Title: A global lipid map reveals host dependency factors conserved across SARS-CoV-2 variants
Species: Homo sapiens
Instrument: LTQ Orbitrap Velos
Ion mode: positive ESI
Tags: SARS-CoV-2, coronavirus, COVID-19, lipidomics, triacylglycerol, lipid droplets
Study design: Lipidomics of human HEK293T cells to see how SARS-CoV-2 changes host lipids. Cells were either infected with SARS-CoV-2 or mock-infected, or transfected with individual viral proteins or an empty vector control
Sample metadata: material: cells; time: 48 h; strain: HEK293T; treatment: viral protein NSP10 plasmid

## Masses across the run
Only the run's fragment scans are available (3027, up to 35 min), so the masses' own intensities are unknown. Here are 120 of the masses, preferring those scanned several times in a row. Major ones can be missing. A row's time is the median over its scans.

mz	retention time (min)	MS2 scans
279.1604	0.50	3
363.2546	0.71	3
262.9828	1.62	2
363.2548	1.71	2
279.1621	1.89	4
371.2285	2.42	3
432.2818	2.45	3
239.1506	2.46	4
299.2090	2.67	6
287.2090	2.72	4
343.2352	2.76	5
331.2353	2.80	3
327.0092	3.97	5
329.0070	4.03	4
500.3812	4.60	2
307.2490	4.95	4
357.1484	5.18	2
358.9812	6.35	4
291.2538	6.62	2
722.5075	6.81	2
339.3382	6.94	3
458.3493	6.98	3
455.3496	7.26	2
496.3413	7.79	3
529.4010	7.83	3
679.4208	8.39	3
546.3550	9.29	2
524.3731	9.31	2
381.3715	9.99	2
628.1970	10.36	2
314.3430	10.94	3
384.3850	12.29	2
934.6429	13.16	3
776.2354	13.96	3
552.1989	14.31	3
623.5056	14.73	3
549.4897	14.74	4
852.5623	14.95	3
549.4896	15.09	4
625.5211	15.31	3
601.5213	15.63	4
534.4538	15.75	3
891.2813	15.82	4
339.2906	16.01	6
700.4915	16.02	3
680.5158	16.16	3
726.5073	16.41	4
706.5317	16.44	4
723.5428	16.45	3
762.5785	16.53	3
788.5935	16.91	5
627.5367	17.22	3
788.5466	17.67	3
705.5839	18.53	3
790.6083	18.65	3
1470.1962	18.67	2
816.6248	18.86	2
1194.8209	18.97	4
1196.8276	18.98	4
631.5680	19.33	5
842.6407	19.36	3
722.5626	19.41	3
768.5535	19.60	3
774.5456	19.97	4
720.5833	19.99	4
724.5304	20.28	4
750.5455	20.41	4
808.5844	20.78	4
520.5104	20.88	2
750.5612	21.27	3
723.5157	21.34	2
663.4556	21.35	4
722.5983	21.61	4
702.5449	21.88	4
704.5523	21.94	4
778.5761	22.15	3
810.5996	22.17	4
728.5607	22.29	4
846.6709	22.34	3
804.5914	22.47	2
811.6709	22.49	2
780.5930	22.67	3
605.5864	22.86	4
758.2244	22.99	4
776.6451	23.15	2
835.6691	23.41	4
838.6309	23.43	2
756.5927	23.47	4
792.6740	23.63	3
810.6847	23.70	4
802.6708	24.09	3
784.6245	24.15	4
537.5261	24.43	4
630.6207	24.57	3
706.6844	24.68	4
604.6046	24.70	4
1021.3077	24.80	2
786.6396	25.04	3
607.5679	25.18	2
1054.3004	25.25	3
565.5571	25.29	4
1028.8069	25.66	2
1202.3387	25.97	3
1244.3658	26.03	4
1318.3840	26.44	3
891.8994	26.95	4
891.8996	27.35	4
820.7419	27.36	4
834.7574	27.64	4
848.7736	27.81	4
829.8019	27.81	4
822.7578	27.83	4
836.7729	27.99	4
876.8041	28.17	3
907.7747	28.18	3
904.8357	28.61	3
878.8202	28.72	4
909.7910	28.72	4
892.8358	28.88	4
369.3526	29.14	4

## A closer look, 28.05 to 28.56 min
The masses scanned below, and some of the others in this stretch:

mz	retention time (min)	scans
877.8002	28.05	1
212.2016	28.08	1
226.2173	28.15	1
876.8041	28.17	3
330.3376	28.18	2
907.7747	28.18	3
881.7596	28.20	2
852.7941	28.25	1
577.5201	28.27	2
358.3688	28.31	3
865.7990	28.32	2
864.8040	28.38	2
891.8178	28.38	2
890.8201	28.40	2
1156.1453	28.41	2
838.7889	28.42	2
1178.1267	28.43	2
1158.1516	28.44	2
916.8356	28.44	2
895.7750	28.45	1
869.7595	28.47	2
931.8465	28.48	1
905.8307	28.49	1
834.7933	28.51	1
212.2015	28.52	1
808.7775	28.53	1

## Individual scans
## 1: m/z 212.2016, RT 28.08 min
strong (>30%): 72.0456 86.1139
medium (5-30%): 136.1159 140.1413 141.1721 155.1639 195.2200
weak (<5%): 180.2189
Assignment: Likely formula C13H25NO ([M+H]+, ion C13H26NO+). Much of the strong signal is not assigned to this ion.

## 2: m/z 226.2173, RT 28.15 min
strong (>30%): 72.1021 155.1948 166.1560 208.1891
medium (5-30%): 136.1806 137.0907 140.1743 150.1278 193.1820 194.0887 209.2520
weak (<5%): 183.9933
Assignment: Composition C14H28NO+; not identified further. A better scan would help confirm this. Much of the strong signal is not assigned to this ion.

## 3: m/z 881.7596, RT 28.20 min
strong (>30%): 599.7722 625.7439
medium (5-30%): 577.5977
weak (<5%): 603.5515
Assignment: Composition C55H102NaO6+; not identified further. A better scan would help confirm this.

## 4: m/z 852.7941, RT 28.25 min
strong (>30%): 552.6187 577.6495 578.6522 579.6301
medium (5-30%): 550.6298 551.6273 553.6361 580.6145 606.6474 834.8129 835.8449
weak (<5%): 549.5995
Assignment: Best ion formula, uncertain: C53H104NO6+. The selected precursor is its M+2 isotope peak.

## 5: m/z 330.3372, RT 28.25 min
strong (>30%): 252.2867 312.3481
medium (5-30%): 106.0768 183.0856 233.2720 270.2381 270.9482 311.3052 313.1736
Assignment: Best ion formula, uncertain: C20H44NO2+. Much of the strong signal is not assigned to this ion.

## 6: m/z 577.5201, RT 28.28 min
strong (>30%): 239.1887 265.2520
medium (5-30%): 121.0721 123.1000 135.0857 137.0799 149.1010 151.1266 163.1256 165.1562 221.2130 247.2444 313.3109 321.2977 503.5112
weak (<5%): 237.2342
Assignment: Best ion formula, uncertain: C37H69O4+. A better scan would help confirm this.

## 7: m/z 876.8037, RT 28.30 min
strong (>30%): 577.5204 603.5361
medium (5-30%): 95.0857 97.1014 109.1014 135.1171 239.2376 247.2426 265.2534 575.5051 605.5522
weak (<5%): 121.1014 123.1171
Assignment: triacylglycerol; TG 52:2; C55H102O6; [M+NH4]+.
Peaks: 95.0857 C7H11+; 97.1014 C7H13+; 109.1014 C8H13+; 121.1014 C9H13+; 123.1171 C9H15+; 135.1171 C10H15+; 239.2376 C16H31O+; 247.2426 C18H31+; 265.2534 C18H33O+; 575.5051 C37H67O4+; 577.5204 C37H69O4+; 603.5361 C39H71O4+; 605.5522 C39H73O4+

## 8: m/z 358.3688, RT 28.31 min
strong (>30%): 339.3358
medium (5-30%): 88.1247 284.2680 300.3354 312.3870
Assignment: Best ion formula, uncertain: C22H48NO2+. Much of the strong signal is not assigned to this ion.

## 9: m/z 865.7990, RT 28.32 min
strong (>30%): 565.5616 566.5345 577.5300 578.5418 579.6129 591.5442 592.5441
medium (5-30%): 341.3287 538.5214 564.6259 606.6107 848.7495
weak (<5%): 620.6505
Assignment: Best ion formula, uncertain: C53H105N2O6+. A better scan would help confirm this.

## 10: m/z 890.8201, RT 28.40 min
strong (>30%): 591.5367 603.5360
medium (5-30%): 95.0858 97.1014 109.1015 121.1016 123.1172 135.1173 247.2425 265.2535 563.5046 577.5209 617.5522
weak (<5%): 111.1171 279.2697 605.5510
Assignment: Lipid: TG 53:2 (C56H104O6, [M+NH4]+). Sum composition; the individual chains are not resolved.
Peaks: 95.0858 C7H11+; 97.1014 C7H13+; 109.1015 C8H13+; 111.1171 C8H15+; 121.1016 C9H13+; 123.1172 C9H15+; 135.1173 C10H15+; 247.2425 C18H31+; 265.2535 C18H33O+; 279.2697 C19H35O+; 563.5046 C36H67O4+; 577.5209 C37H69O4+; 591.5367 C38H71O4+; 603.5360 C39H71O4+; 605.5510 C39H73O4+; 617.5522 C40H73O4+

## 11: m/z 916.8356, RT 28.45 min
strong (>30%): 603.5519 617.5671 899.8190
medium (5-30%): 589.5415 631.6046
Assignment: Composition C58H110NO6+; not identified further. A better scan would help confirm this.

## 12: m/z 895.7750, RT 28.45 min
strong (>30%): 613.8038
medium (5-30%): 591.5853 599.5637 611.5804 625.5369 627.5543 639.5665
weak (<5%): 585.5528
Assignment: Elutes with scan 10, and the two masses fit one molecule, C56H104O6, as [M+NH4]+ there and [M+Na]+ here. The ion is then C56H104NaO6+.

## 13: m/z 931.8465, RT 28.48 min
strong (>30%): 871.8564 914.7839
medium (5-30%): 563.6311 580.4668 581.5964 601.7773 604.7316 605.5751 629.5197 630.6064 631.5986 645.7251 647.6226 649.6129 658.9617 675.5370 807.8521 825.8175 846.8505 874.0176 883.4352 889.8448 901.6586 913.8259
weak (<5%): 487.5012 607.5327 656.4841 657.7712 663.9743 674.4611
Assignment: Best ion formula, uncertain: C58H111N2O6+. This ion alone may not settle the call.

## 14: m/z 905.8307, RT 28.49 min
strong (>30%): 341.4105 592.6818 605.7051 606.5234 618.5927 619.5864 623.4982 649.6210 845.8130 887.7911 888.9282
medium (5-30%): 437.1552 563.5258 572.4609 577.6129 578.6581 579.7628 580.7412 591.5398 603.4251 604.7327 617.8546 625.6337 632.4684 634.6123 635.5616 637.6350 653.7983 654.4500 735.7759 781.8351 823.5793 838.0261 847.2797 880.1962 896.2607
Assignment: Best ion formula, uncertain: C56H109N2O6+. This ion alone may not settle the call.

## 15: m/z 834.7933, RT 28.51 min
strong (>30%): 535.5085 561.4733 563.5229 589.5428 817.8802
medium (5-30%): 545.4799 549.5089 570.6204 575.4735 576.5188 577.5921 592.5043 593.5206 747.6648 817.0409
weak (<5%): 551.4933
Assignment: Best ion formula, uncertain: C53H104NO5+.

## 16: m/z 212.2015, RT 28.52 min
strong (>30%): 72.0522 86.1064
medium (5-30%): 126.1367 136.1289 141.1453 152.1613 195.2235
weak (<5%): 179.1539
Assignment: Best ion formula, uncertain: C13H26NO+. A better scan would help confirm this. Much of the strong signal is not assigned to this ion.

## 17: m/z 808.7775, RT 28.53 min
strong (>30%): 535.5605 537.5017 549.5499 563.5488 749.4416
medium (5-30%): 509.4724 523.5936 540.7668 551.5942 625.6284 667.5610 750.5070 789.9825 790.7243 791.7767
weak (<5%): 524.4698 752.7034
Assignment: Best ion formula, uncertain: C51H102NO5+. Much of the strong signal is not assigned to this ion.

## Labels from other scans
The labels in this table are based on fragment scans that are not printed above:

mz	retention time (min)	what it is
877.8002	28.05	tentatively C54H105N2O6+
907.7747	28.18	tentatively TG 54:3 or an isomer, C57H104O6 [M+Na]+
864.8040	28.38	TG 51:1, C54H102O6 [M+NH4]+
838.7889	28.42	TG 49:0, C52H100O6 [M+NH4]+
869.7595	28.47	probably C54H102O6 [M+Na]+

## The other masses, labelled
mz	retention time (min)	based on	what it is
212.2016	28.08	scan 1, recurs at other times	probably C13H25NO [M+H]+ (the spectrum may be mixed) (perhaps background, or a peak's tail)
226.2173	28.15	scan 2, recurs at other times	probably C14H28NO+ (the spectrum may be mixed) (perhaps background, or a peak's tail)
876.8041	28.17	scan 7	TG 52:2, C55H102O6 [M+NH4]+
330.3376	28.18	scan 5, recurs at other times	tentatively C20H44NO2+ (the spectrum may be mixed) (perhaps background, or a peak's tail)
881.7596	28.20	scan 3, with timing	probably [M+Na]+ of the molecule that gives 876.8041 (TG 52:2)
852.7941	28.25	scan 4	perhaps an isotope peak of C53H104NO6+
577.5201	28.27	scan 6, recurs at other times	tentatively C37H69O4+ (perhaps background, or a peak's tail)
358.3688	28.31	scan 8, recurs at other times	tentatively C22H48NO2+ (the spectrum may be mixed) (perhaps background, or a peak's tail)
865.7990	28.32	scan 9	tentatively C53H105N2O6+
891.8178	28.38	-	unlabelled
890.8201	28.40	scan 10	TG 53:2, C56H104O6 [M+NH4]+
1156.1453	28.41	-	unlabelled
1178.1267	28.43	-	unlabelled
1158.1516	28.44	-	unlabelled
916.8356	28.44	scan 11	probably C58H110NO6+
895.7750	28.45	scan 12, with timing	probably [M+Na]+ of the molecule that gives 890.8201 (TG 53:2)
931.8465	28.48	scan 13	tentatively C58H111N2O6+
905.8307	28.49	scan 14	tentatively C56H109N2O6+
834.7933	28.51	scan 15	tentatively C53H104NO5+
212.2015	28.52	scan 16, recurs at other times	tentatively C13H26NO+ (the spectrum may be mixed) (perhaps background, or a peak's tail)
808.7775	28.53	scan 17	tentatively C51H102NO5+ (the spectrum may be mixed)

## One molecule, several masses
- At 28.17 min, 2 masses probably come from one molecule, TG 52:2 (C55H102O6): 876.8041 [M+NH4]+ and 881.7596 [M+Na]+.
- At 28.40 min, 2 masses probably come from one molecule, TG 53:2 (C56H104O6): 890.8201 [M+NH4]+ and 895.7750 [M+Na]+.